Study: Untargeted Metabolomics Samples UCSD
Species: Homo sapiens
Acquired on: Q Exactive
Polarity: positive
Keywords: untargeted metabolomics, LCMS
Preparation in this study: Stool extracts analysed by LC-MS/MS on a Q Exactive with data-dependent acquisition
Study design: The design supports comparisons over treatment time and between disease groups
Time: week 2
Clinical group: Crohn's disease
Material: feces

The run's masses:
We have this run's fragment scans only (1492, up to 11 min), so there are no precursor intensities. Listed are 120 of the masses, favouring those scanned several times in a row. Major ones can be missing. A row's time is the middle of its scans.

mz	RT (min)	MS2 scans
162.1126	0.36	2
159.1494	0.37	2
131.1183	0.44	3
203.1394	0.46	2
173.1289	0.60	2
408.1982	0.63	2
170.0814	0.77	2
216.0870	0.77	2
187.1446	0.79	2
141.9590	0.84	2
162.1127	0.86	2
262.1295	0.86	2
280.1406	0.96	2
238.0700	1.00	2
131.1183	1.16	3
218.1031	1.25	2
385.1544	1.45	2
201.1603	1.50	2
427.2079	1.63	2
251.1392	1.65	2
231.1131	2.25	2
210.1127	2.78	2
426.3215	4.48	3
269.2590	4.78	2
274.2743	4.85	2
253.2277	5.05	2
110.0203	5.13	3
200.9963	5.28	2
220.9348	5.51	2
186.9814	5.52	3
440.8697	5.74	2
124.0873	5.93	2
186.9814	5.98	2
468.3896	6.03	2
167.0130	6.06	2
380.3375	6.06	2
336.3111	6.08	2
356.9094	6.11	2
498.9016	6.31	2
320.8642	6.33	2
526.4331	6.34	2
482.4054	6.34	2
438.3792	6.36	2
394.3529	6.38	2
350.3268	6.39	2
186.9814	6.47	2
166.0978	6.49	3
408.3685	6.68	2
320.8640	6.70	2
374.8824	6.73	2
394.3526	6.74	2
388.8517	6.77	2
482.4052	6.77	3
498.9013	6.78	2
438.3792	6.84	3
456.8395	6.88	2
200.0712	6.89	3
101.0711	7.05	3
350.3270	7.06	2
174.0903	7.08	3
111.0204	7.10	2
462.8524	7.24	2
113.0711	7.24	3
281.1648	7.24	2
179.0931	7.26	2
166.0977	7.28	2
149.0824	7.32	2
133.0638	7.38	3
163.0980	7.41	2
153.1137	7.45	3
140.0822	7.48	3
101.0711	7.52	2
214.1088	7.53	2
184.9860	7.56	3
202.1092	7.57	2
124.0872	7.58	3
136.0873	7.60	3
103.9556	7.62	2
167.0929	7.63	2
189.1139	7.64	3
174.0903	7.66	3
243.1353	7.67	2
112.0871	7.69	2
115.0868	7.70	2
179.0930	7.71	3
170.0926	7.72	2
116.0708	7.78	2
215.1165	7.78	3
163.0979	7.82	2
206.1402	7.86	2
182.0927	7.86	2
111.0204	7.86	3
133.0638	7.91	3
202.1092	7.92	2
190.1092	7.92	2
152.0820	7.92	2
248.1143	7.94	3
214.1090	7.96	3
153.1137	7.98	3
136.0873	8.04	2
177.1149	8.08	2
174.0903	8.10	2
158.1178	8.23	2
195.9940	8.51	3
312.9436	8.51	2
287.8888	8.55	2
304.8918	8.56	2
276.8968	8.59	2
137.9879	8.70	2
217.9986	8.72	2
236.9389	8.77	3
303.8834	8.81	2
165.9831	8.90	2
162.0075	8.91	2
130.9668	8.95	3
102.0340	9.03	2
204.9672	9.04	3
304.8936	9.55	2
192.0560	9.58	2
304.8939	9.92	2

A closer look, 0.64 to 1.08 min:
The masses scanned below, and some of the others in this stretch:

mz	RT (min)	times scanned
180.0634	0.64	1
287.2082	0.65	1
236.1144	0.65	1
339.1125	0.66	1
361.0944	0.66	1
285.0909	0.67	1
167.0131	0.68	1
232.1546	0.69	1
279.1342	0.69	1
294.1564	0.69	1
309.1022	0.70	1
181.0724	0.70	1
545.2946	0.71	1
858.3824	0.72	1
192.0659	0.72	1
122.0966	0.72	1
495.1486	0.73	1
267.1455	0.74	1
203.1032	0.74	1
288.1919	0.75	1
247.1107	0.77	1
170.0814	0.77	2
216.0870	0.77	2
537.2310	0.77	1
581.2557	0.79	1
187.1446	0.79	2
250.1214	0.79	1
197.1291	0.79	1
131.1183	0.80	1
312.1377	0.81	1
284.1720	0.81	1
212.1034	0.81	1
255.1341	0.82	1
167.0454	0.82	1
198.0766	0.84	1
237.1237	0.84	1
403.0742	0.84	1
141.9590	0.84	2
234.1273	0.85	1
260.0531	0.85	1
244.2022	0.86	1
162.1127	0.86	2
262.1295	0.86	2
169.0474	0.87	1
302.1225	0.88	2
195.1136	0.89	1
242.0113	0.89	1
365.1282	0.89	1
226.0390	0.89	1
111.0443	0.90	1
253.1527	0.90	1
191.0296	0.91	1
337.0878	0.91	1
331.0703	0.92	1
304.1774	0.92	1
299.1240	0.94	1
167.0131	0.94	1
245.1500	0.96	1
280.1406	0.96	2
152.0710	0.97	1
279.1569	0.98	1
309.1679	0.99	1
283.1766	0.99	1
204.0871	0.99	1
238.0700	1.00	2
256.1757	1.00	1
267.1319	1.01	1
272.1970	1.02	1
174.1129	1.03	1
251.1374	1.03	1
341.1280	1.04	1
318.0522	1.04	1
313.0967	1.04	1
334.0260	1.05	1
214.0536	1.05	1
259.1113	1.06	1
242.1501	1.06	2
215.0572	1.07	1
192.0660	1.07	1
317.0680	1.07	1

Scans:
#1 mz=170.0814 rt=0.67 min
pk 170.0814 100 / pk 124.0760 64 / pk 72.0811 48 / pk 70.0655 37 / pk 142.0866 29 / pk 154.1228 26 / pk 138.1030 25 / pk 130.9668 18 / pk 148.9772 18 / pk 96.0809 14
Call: Ion formula C8H12NO3+; adduct and structure open. May be an in-source fragment. Confidence 0.98.
Peak formulas, by exact mass:
- 70.0655 C4H8N+ (loss of C4H4O3)
- 72.0811 C4H10N+ (loss of C4H2O3)
- 96.0809 C6H10N+ (loss of C2H2O3)
- 124.0760 C7H10NO+ (loss of CH2O2)
- 142.0866 C7H12NO2+ (loss of CO)
- 170.0814 C8H12NO3+ precursor

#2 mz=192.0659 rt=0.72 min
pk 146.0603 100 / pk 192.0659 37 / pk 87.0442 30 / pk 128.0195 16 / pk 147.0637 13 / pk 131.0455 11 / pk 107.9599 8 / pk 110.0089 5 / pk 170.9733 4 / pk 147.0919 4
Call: Ion C10H10NO3+, likely [M+H]+ of C10H9NO3; structure open. Confidence 0.94.
Peak formulas, by exact mass:
- 87.0442 C4H7O2+ (loss of C6H3NO)
- 146.0603 C9H8NO+ (loss of CH2O2)
- 192.0659 C10H10NO3+ precursor
Candidates for C10H9NO3 [M+H]+, with the chance of each:
- (2-oxo-2,3-dihydro-1H-indol-3-yl)acetic acid, O=C(O)CC1C(O)=Nc2ccccc21: 34%
- 5-hydroxyindole-3-acetic acid, O=C(O)Cc1c[nH]c2ccc(O)cc12: 8%
- 3-hydroxy-3-methyl-1H-quinoline-2,4-dione, CC1(O)C(=O)Nc2ccccc2C1=O: 3%
- other: 55%

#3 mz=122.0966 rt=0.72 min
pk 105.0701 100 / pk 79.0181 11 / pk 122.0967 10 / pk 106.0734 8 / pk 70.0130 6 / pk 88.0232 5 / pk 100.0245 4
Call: Ion formula C8H12N+; adduct and structure open. Confidence 1.00. Class: Benzene and substituted derivatives.
Peak formulas, by exact mass:
- 105.0701 C8H9+ (loss of NH3)
- 122.0967 C8H12N+ precursor

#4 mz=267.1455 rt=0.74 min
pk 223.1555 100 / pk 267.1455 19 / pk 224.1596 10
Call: Tentative composition C12H19N4O3+. This ion alone may not settle the call. Confidence 0.89.
Peak formulas, by exact mass:
- 223.1555 C11H19N4O+ (loss of CO2)
- 267.1455 C12H19N4O3+ precursor

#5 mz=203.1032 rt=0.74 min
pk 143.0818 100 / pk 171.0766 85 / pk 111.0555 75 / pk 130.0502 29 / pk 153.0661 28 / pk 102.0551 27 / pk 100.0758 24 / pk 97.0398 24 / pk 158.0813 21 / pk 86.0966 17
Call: Tentative composition C8H15N2O4+. Confidence 0.79.
Peak formulas, by exact mass:
- 86.0966 C5H12N+ (loss of C3H3NO4)
- 97.0398 C4H5N2O+ (loss of C4H10O3)
- 100.0758 C5H10NO+ (loss of C3H5NO3)
- 102.0551 C4H8NO2+ (loss of C4H7NO2)
- 111.0555 C5H7N2O+ (loss of C3H8O3)
- 130.0502 C5H8NO3+ (loss of C3H7NO)
- 143.0818 C6H11N2O2+ (loss of C2H4O2)
- 153.0661 C7H9N2O2+
- 158.0813 C7H12NO3+ (loss of CH3NO)
- 171.0766 C7H11N2O3+ (loss of CH4O)

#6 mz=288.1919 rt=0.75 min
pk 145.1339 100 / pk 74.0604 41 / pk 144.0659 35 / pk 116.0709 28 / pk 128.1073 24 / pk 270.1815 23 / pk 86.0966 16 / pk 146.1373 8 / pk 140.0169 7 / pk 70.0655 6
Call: Ion C13H26N3O4+, likely [M+H]+ of C13H25N3O4; structure open. Confidence 0.75.
Peak formulas, by exact mass:
- 70.0655 C4H8N+
- 74.0604 C3H8NO+
- 86.0966 C5H12N+
- 116.0709 C5H10NO2+ (loss of C8H16N2O2)
- 128.1073 C7H14NO+ (loss of C6H12N2O3)
- 144.0659 C6H10NO3+ (loss of C7H16N2O)
- 145.1339 C7H17N2O+ (loss of C6H9NO3)
- 270.1815 C13H24N3O3+ (loss of H2O)
Candidates for C13H25N3O4 [M+H]+, with the chance of each:
- CC(=O)NCCCCCNC(=O)C(NC(C)=O)C(C)O (in silico): 12%
- other: 88%

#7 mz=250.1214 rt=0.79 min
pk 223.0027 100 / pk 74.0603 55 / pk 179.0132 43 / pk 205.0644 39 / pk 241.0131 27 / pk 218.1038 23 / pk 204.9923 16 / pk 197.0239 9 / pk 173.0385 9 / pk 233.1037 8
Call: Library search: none. No confident formula. Neutral losses: C2H7N to 205.0644. Low-mass fragments fit 74.0603 C3H8NO+.

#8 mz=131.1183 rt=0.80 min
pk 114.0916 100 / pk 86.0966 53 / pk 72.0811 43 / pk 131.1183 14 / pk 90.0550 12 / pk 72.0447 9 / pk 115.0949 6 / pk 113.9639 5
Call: [M+H]+, C6H14N2O, CC(=O)NCCCCN, N-acetylputrescine [level 2].
Peak formulas, by exact mass:
- 72.0447 C3H6NO+ (loss of C3H9N)
- 72.0811 C4H10N+ (*CCCCN)
- 86.0966 C5H12N+ (loss of CH3NO)
- 114.0916 C6H12NO+ (loss of NH3)
- 131.1183 C6H15N2O+ precursor

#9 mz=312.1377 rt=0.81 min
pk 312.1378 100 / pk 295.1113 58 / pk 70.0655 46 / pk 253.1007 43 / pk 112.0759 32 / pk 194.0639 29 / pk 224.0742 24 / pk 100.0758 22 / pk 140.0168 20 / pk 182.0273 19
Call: Tentative composition C14H22N3O3S+. Confidence 0.65.
Peak formulas, by exact mass:
- 70.0655 C4H8N+
- 100.0758 C5H10NO+
- 112.0759 C6H10NO+
- 140.0168 C6H6NOS+ (loss of C8H16N2O2)
- 182.0273 C8H8NO2S+ (loss of C6H14N2O)
- 194.0639 C10H12NOS+ (loss of C4H10N2O2)
- 224.0742 C11H14NO2S+ (loss of C3H8N2O)
- 253.1007 C12H17N2O2S+ (loss of C2H5NO)
- 295.1113 C14H19N2O3S+ (loss of NH3)
- 312.1378 C14H22N3O3S+ precursor

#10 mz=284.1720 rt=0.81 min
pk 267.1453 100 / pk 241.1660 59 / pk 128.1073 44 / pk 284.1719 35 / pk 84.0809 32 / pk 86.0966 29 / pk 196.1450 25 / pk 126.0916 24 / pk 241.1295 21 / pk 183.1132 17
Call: Ion formula C12H22N5O3+; adduct and structure open. Confidence 0.93.
Peak formulas, by exact mass:
- 84.0809 C5H10N+
- 86.0966 C5H12N+ (loss of C7H10N4O3)
- 126.0916 C7H12NO+ (loss of C5H10N4O2)
- 128.1073 C7H14NO+ (loss of C5H8N4O2)
- 183.1132 C9H15N2O2+ (loss of C3H7N3O)
- 196.1450 C10H18N3O+ (loss of C2H4N2O2)
- 241.1295 C10H17N4O3+ (loss of C2H5N)
- 241.1660 C11H21N4O2+ (loss of HNCO)
- 267.1453 C12H19N4O3+ (loss of NH3)
- 284.1719 C12H22N5O3+ precursor

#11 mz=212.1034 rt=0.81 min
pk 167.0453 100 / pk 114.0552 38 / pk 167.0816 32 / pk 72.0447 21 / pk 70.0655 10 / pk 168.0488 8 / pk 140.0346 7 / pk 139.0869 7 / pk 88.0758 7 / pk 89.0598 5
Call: Ion formula C9H14N3O3+; adduct and structure open. Confidence 0.94.
Peak formulas, by exact mass:
- 70.0655 C4H8N+ (loss of C5H6N2O3)
- 72.0447 C3H6NO+ (loss of C6H8N2O2)
- 88.0758 C4H10NO+ (loss of C5H4N2O2)
- 89.0598 C4H9O2+ (loss of C5H5N3O)
- 114.0552 C5H8NO2+ (loss of C4H6N2O)
- 139.0869 C7H11N2O+ (loss of C2H3NO2)
- 140.0346 C6H6NO3+ (loss of C3H8N2)
- 167.0453 C7H7N2O3+ (loss of C2H7N)
- 167.0816 C8H11N2O2+ (loss of CH3NO)

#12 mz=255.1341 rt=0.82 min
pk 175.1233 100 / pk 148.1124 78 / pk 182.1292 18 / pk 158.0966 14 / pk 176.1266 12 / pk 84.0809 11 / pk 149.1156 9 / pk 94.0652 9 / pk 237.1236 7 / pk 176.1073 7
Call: [M+H]+ of C12H18N2O4; best candidate, uncertain: pyrraline, NC(CCCCn1c(C=O)ccc1CO)C(=O)O. Confidence 0.69.
Peak formulas, by exact mass:
- 84.0809 C5H10N+ (loss of C7H9NO4)
- 94.0652 C6H8N+ (loss of C6H11NO4)
- 148.1124 C10H14N+ (loss of C2H5NO4)
- 158.0966 C11H12N+
- 175.1233 C11H15N2+ (loss of CH4O4)
- 176.1073 C11H14NO+ (loss of CH5NO3)
- 237.1236 C12H17N2O3+ (loss of H2O)
Candidates for C12H18N2O4 [M+H]+, with the chance of each:
- pyrraline, NC(CCCCn1c(C=O)ccc1CO)C(=O)O: 69%
- NC(CCCCc1cc(CO)[nH]c1C=O)C(=O)O: 4%
- other: 27%

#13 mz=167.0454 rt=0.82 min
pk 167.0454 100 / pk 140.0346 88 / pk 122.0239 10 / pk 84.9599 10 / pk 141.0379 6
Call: Ion formula C7H7N2O3+; adduct and structure open. Confidence 1.00.
Peak formulas, by exact mass:
- 122.0239 C6H4NO2+ (loss of CH3NO)
- 140.0346 C6H6NO3+ (loss of HCN)
- 167.0454 C7H7N2O3+ precursor

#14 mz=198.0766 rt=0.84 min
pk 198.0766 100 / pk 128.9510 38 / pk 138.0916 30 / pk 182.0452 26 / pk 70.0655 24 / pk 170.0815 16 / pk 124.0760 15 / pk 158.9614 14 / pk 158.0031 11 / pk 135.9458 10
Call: Tentative composition C9H12NO4+. This ion alone may not settle the call.

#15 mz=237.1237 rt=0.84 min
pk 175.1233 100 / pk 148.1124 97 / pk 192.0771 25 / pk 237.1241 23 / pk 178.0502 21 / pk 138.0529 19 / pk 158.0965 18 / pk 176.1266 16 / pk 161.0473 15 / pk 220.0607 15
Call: Appears at about the same time as scan 12, and the two masses fit one molecule, C12H18N2O4, as [M+H]+ there and [M+H-H2O]+ here. That would make the ion C12H17N2O3+.
Peak formulas, by exact mass:
- 148.1124 C10H14N+ (loss of C2H3NO3)
- 158.0965 C11H12N+ (loss of CH5NO3)
- 161.0473 C9H7NO2+•
- 175.1233 C11H15N2+ (loss of CH2O3)
- 178.0502 C9H8NO3+ (loss of C3H9N)
- 237.1241 C12H17N2O3+ precursor

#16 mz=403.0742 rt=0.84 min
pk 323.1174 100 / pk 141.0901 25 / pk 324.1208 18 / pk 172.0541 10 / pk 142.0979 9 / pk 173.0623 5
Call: Tentative composition C14H19N4O6S2+. Confidence 0.60.
Peak formulas, by exact mass:
- 142.0979 C6H12N3O+
- 172.0541 C6H10N3OS+
- 323.1174 C14H19N4O3S+ (loss of SO3)
Candidates for C14H20N4O7S2 [M+H-H2O]+, with the chance of each:
- netobimin, CCCSc1ccc([N+](=O)[O-])c(NC(=NCCS(=O)(=O)O)NC(=O)OC)c1: 36%
- other: 64%

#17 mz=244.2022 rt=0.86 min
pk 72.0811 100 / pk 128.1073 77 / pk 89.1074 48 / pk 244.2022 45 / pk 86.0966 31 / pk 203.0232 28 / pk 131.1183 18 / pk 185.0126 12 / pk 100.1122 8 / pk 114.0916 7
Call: Ion C12H26N3O2+, likely [M+H]+ of C12H25N3O2; structure open. Confidence 0.96.
Peak formulas, by exact mass:
- 72.0811 C4H10N+ (loss of C8H16N2O2)
- 86.0966 C5H12N+ (loss of C7H14N2O2)
- 89.1074 C4H13N2+ (loss of C8H13NO2)
- 100.1122 C6H14N+ (loss of C6H12N2O2)
- 114.0916 C6H12NO+ (loss of C6H14N2O)
- 128.1073 C7H14NO+ (loss of C5H12N2O)
- 131.1183 C6H15N2O+ (loss of C6H11NO)
- 244.2022 C12H26N3O2+ precursor
Candidates for C12H25N3O2 [M+H]+, with the chance of each:
- CC(=O)NC(CC(C)C)C(=O)NCCCCN (in silico): 12%
- CCC(C)C(NC(C)=O)C(=O)NCCCCN (in silico): 6%
- other: 82%

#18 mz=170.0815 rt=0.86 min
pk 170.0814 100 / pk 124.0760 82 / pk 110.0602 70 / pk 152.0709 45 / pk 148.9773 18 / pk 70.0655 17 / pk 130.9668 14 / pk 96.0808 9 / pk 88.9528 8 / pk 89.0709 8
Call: Ion formula C8H12NO3+; adduct and structure open. May be an in-source fragment. Confidence 1.00.
Peak formulas, by exact mass:
- 70.0655 C4H8N+ (loss of C4H4O3)
- 96.0808 C6H10N+ (loss of C2H2O3)
- 110.0602 C6H8NO+ (loss of C2H4O2)
- 124.0760 C7H10NO+ (loss of CH2O2)
- 152.0709 C8H10NO2+ (loss of H2O)
- 170.0814 C8H12NO3+ precursor

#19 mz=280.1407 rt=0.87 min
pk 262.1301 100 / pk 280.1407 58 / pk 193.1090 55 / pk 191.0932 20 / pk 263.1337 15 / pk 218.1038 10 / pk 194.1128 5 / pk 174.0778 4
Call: Ion C12H18N5O3+, likely [M+H]+ of C12H17N5O3; structure open. Confidence 0.86.
Peak formulas, by exact mass:
- 174.0778 C8H8N5+ (loss of C4H10O3)
- 191.0932 C9H11N4O+ (loss of C3H7NO2)
- 193.1090 C9H13N4O+ (loss of C3H5NO2)
- 218.1038 C10H12N5O+ (loss of C2H6O2)
- 262.1301 C12H16N5O2+ (loss of H2O)
- 280.1407 C12H18N5O3+ precursor

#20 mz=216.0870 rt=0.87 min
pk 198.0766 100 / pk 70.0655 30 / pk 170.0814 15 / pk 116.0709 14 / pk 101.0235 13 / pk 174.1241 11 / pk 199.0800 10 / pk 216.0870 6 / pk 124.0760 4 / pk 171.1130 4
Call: Ion formula C9H14NO5+; adduct and structure open. Confidence 1.00.
Peak formulas, by exact mass:
- 70.0655 C4H8N+ (loss of C5H6O5)
- 101.0235 C4H5O3+ (loss of C5H9NO2)
- 116.0709 C5H10NO2+ (loss of C4H4O3)
- 124.0760 C7H10NO+ (loss of C2H4O4)
- 170.0814 C8H12NO3+ (loss of CH2O2)
- 198.0766 C9H12NO4+ (loss of H2O)
- 216.0870 C9H14NO5+ precursor

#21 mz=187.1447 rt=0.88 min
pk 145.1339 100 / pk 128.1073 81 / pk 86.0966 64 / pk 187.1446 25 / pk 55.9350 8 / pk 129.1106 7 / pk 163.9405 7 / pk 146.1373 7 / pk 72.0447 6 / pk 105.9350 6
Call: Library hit: N-(5-acetamidopentyl)acetamide; C9H18N2O2; [M+H]+; CC(=O)NCCCCCNC(C)=O.
Peak formulas, by exact mass:
- 72.0447 C3H6NO+ (loss of C6H13NO)
- 86.0966 C5H12N+ (loss of C4H7NO2)
- 128.1073 C7H14NO+ (*CCCCCNC(C)=O)
- 145.1339 C7H17N2O+ (loss of C2H2O)
- 187.1446 C9H19N2O2+ precursor

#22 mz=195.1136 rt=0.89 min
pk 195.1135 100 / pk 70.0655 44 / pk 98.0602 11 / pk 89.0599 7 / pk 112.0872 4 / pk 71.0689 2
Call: Ion C10H15N2O2+, likely [M+H]+ of C10H14N2O2; structure open. Confidence 0.94. Class: Carboxylic acids and derivatives.
Peak formulas, by exact mass:
- 70.0655 C4H8N+ (loss of C6H7NO2)
- 98.0602 C5H8NO+ (loss of C5H7NO)
- 195.1135 C10H15N2O2+ precursor
Candidates for C10H14N2O2 [M+H]+, with the chance of each:
- O=C1C2CCCN2C(=O)C2CCCN12: 50%
- C=CCC1NC(=O)C2CCCN2C1=O: 4%
- O=C1NC2(CCC2)C(=O)N2CCCC12: 3%
- other: 43%

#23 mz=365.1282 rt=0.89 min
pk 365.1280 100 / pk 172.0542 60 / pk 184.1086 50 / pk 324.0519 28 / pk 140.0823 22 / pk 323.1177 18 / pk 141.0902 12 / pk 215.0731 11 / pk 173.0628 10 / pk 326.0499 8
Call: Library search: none. No confident formula. Neutral losses: C2H2O to 323.1177. Low-mass fragments fit 140.0823 C6H10N3O+.

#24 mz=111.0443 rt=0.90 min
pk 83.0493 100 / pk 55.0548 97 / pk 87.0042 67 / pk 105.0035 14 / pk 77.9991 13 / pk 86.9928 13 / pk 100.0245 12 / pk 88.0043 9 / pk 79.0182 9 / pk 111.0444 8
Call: Ion C6H7O2+, likely [M+H]+ of C6H6O2; structure open. Confidence 0.78.
Peak formulas, by exact mass:
- 55.0548 C4H7+ (loss of C2O2)
- 79.0182 C5H3O+ (loss of CH4O)
- 83.0493 C5H7O+ (loss of CO)
- 111.0444 C6H7O2+ precursor
Candidates for C6H6O2 [M+H]+, with the chance of each:
- Hydroquinone, Oc1ccc(O)cc1: 6%
- Catechol, Oc1ccccc1O: 5%
- other: 89%

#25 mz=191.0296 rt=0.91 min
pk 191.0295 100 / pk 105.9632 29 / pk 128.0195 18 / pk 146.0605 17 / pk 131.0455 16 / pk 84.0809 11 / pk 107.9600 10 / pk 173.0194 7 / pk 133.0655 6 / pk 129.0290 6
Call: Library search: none. No confident formula. Neutral losses: H2O to 173.0194.

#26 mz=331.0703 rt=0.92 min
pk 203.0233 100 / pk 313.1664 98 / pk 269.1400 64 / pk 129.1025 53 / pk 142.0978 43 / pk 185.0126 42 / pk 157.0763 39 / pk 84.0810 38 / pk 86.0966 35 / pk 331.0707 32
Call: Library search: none. No confident formula. Neutral losses: C6H10O4 to 185.0126. Low-mass fragments fit 157.0763 C10H9N2+, 142.0978 C6H12N3O+, 129.1025 C6H13N2O+, 86.0966 C5H12N+, 84.0810 C5H10N+. Commonly read as 86.0966 (leucine or isoleucine immonium), 84.0810 (lysine or pipecolate immonium), though other structures fit.

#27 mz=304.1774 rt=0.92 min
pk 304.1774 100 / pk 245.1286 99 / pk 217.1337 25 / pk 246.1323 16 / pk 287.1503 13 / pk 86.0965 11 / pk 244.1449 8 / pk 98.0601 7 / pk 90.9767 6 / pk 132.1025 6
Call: [M+H]+ of C15H21N5O2; a weak lead is N=C(N)NCCCC1NC(=O)C(Cc2ccccc2)NC1=O or something close to it. Confidence 0.54.
Peak formulas, by exact mass:
- 86.0965 C5H12N+
- 98.0601 C5H8NO+
- 132.1025 C6H14NO2+ (loss of C9H8N4)
- 217.1337 C13H17N2O+ (loss of C2H5N3O)
- 244.1449 C14H18N3O+ (loss of CH4N2O)
- 245.1286 C14H17N2O2+ (loss of CH5N3)
- 287.1503 C15H19N4O2+ (loss of NH3)
- 304.1774 C15H22N5O2+ precursor

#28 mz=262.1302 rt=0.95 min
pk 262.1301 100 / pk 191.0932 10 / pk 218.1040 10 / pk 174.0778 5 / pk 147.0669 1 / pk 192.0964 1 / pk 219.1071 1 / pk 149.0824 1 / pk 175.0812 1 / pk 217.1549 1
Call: Tentative composition C12H16N5O2+. Confidence 0.73.
Peak formulas, by exact mass:
- 147.0669 C7H7N4+ (loss of C5H9NO2)
- 149.0824 C7H9N4+ (loss of C5H7NO2)
- 174.0778 C8H8N5+ (loss of C4H8O2)
- 191.0932 C9H11N4O+ (loss of C3H5NO)
- 218.1040 C10H12N5O+ (loss of C2H4O)
- 262.1301 C12H16N5O2+ precursor

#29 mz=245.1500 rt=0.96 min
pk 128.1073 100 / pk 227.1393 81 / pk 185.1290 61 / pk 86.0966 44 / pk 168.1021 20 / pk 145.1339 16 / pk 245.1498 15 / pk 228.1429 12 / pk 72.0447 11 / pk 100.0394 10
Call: Ion C11H21N2O4+, likely [M+H]+ of C11H20N2O4; structure open. Confidence 1.00.
Peak formulas, by exact mass:
- 72.0447 C3H6NO+ (loss of C8H15NO3)
- 86.0966 C5H12N+ (loss of C6H9NO4)
- 100.0394 C4H6NO2+ (loss of C7H15NO2)
- 128.1073 C7H14NO+ (loss of C4H7NO3)
- 145.1339 C7H17N2O+ (loss of C4H4O3)
- 168.1021 C9H14NO2+ (loss of C2H7NO2)
- 185.1290 C9H17N2O2+ (loss of C2H4O2)
- 227.1393 C11H19N2O3+ (loss of H2O)
- 245.1498 C11H21N2O4+ precursor
Candidates for C11H20N2O4 [M+H]+, with the chance of each:
- CC(=O)NCCCCCNC(=O)CCC(=O)O (in silico): 22%
- other: 78%

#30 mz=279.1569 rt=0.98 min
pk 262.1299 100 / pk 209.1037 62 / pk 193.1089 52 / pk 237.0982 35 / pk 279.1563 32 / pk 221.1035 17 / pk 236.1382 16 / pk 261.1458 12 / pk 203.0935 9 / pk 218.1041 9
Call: Tentative composition C12H19N6O2+. This ion alone may not settle the call. Confidence 0.61.
Peak formulas, by exact mass:
- 193.1089 C9H13N4O+ (loss of C3H6N2O)
- 203.0935 C10H11N4O+ (loss of C2H8N2O)
- 209.1037 C9H13N4O2+ (loss of C3H6N2)
- 218.1041 C10H12N5O+ (loss of C2H7NO)
- 221.1035 C10H13N4O2+ (loss of C2H6N2)
- 236.1382 C10H16N6O+•
- 261.1458 C12H17N6O+ (loss of H2O)
- 262.1299 C12H16N5O2+ (loss of NH3)
- 279.1563 C12H19N6O2+ precursor

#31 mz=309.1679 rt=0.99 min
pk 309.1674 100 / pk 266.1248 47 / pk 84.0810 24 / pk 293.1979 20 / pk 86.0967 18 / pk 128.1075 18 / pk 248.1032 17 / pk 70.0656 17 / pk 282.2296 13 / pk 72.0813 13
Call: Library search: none. No confident formula. Low-mass fragments fit 128.1075 C7H14NO+, 86.0967 C5H12N+, 84.0810 C5H10N+, 72.0813 C4H10N+, 70.0656 C4H8N+. Commonly read as 86.0967 (leucine or isoleucine immonium), 84.0810 (lysine or pipecolate immonium), 70.0656 (proline immonium), though other structures fit.

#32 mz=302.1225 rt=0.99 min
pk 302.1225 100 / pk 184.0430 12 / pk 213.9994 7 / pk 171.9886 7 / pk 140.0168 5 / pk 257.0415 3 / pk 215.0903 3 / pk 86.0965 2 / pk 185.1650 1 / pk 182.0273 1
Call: Comes out with scan 19, and together they fit one molecule, C12H17N5O3, as [M+H]+ there and [M+Na]+ here. Going by this scan only: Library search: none. No confident formula. Low-mass fragments fit 86.0965 C5H12N+. Commonly read as 86.0965 (leucine or isoleucine immonium), though other structures fit.

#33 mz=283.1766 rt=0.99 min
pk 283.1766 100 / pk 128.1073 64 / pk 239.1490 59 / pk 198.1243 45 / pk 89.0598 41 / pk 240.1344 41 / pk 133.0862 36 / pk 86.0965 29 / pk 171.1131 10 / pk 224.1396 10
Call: Tentative composition C13H23N4O3+. This ion alone may not settle the call. Confidence 0.69.
Peak formulas, by exact mass:
- 86.0965 C5H12N+ (loss of C8H11N3O3)
- 128.1073 C7H14NO+ (loss of C6H9N3O2)
- 171.1131 C8H15N2O2+ (loss of C5H8N2O)
- 198.1243 C9H16N3O2+ (loss of C4H7NO)
- 224.1396 C11H18N3O2+ (loss of C2H5NO)
- 240.1344 C11H18N3O3+ (loss of C2H5N)
- 283.1766 C13H23N4O3+ precursor

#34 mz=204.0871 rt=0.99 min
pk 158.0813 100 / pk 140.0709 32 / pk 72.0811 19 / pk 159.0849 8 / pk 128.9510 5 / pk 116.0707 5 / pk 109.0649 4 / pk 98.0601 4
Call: Ion formula C8H14NO5+; adduct and structure open. Confidence 1.00.
Peak formulas, by exact mass:
- 72.0811 C4H10N+ (loss of C4H4O5)
- 98.0601 C5H8NO+ (loss of C3H6O4)
- 109.0649 C7H9O+ (loss of CH5NO4)
- 116.0707 C5H10NO2+ (loss of C3H4O3)
- 140.0709 C7H10NO2+ (loss of CH2O2 + H2O)
- 158.0813 C7H12NO3+ (loss of CH2O2)

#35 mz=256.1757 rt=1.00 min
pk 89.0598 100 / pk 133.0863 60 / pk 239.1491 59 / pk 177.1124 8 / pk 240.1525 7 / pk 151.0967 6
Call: [M+NH4]+ of C10H22O6: pentaethylene glycol, OCCOCCOCCOCCOCCO. Confidence 0.91.
Peak formulas, by exact mass:
- 89.0598 C4H9O2+ (*CCOCCO)
- 133.0863 C6H13O3+ (*CCOCCOCCO)
- 151.0967 C6H15O4+ (*OCCOCCOCCO)
- 177.1124 C8H17O4+ (*CCOCCOCCOCCO)
- 239.1491 C10H23O6+ (loss of NH3)
Candidates for C10H22O6 [M+NH4]+, with the chance of each:
- pentaethylene glycol, OCCOCCOCCOCCOCCO: 91%
- other: 9%

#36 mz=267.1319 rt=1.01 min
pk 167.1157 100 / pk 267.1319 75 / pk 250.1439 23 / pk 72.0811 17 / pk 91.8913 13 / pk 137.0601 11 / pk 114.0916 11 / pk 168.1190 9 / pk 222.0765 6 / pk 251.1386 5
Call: Elutes with scan 29, and together they fit one molecule, C11H20N2O4, as [M+H]+ there and [M+Na]+ here. So this ion is probably C11H20N2NaO4+.
Peak formulas, by exact mass:
- 72.0811 C4H10N+ (loss of C7H10NNaO4)
- 114.0916 C6H12NO+ (loss of C5H8NNaO3)
- 137.0601 C8H9O2+
- 167.1157 C7H16N2NaO+ (loss of C4H4O3)
- 267.1319 C11H20N2NaO4+ precursor

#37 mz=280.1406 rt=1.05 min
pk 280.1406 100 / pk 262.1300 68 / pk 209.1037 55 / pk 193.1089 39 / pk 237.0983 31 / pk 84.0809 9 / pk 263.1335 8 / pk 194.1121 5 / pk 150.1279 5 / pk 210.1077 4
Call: Tentative composition C12H18N5O3+. Confidence 0.59.
Peak formulas, by exact mass:
- 84.0809 C5H10N+ (loss of C7H8N4O3)
- 150.1279 C10H16N+ (loss of C2H2N4O3)
- 193.1089 C9H13N4O+ (loss of C3H5NO2)
- 209.1037 C9H13N4O2+ (loss of C3H5NO)
- 237.0983 C10H13N4O3+ (loss of C2H5N)
- 262.1300 C12H16N5O2+ (loss of H2O)
- 280.1406 C12H18N5O3+ precursor

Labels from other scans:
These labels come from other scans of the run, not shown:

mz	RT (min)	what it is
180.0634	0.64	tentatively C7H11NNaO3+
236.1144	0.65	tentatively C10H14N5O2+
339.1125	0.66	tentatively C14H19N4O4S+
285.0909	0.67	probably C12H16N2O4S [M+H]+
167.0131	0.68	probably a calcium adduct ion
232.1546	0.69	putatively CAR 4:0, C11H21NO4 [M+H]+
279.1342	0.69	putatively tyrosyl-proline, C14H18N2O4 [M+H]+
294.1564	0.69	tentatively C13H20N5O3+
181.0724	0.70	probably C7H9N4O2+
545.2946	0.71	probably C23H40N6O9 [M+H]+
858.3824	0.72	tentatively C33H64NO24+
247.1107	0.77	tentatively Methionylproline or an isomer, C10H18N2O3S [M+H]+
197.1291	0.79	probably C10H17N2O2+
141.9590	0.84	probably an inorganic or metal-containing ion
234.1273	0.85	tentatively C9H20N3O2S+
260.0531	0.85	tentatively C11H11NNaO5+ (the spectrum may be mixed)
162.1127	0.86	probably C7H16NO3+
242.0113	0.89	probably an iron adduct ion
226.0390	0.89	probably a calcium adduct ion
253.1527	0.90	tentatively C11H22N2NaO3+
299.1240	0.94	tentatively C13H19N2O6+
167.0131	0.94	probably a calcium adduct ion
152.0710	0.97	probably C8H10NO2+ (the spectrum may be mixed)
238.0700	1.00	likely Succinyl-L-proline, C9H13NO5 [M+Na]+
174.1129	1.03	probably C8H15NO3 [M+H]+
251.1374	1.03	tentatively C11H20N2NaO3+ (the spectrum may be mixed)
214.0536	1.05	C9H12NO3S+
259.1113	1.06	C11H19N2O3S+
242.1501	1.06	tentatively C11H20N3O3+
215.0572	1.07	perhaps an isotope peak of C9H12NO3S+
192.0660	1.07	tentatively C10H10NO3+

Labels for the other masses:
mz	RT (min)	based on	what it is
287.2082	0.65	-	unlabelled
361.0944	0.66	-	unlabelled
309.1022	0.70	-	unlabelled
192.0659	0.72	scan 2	probably C10H9NO3 [M+H]+
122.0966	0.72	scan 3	C8H12N+
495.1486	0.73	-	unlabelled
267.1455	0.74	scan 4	tentatively C12H19N4O3+
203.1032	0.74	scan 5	tentatively C8H15N2O4+
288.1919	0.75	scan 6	probably C13H25N3O4 [M+H]+
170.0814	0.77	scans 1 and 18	C8H12NO3+
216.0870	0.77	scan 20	C9H14NO5+
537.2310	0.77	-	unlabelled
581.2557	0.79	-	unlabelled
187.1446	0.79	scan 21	putatively N-(5-acetamidopentyl)acetamide, C9H18N2O2 [M+H]+
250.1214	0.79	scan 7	unlabelled
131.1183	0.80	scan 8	putatively N-acetylputrescine, C6H14N2O [M+H]+
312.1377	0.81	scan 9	tentatively C14H22N3O3S+
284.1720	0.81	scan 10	C12H22N5O3+
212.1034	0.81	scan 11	C9H14N3O3+
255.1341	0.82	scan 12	tentatively pyrraline, C12H18N2O4 [M+H]+
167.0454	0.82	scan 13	C7H7N2O3+
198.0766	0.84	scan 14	tentatively C9H12NO4+
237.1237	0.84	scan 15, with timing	probably [M+H-H2O]+ of the molecule that gives 255.1341 (tentatively pyrraline)
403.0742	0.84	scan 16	tentatively C14H19N4O6S2+
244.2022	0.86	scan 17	probably C12H25N3O2 [M+H]+
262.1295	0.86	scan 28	tentatively C12H16N5O2+
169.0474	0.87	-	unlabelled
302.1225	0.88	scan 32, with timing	probably [M+Na]+ of the molecule that gives 280.1406 (C12H17N5O3)
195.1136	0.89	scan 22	probably C10H14N2O2 [M+H]+
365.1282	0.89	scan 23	unlabelled
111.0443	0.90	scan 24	probably C6H6O2 [M+H]+
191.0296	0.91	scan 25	unlabelled
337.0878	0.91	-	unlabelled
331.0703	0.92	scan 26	unlabelled
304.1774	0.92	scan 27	tentatively N=C(N)NCCCC1NC(=O)C(Cc2ccccc2)NC1=O or an isomer, C15H21N5O2 [M+H]+
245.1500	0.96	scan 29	probably C11H20N2O4 [M+H]+
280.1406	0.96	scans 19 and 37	probably C12H17N5O3 [M+H]+
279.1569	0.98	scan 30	tentatively C12H19N6O2+
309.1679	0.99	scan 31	unlabelled
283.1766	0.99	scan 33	tentatively C13H23N4O3+
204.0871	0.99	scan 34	C8H14NO5+
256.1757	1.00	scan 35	pentaethylene glycol, C10H22O6 [M+NH4]+, usually a lab contaminant
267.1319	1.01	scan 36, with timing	probably [M+Na]+ of the molecule that gives 245.1500 (C11H20N2O4)
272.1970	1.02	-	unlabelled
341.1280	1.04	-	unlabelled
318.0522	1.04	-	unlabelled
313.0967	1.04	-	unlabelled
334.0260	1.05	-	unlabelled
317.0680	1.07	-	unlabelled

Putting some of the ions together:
- At 0.82 min, 2 masses probably come from one molecule, tentatively pyrraline (C12H18N2O4): 255.1341 [M+H]+ and 237.1237 [M+H-H2O]+.
- At 0.96 min, 2 masses probably come from one molecule, C11H20N2O4: 245.1500 [M+H]+ and 267.1319 [M+Na]+.
- At 0.96 min, 2 masses probably come from one molecule, C12H17N5O3: 280.1406 [M+H]+ and 302.1225 [M+Na]+.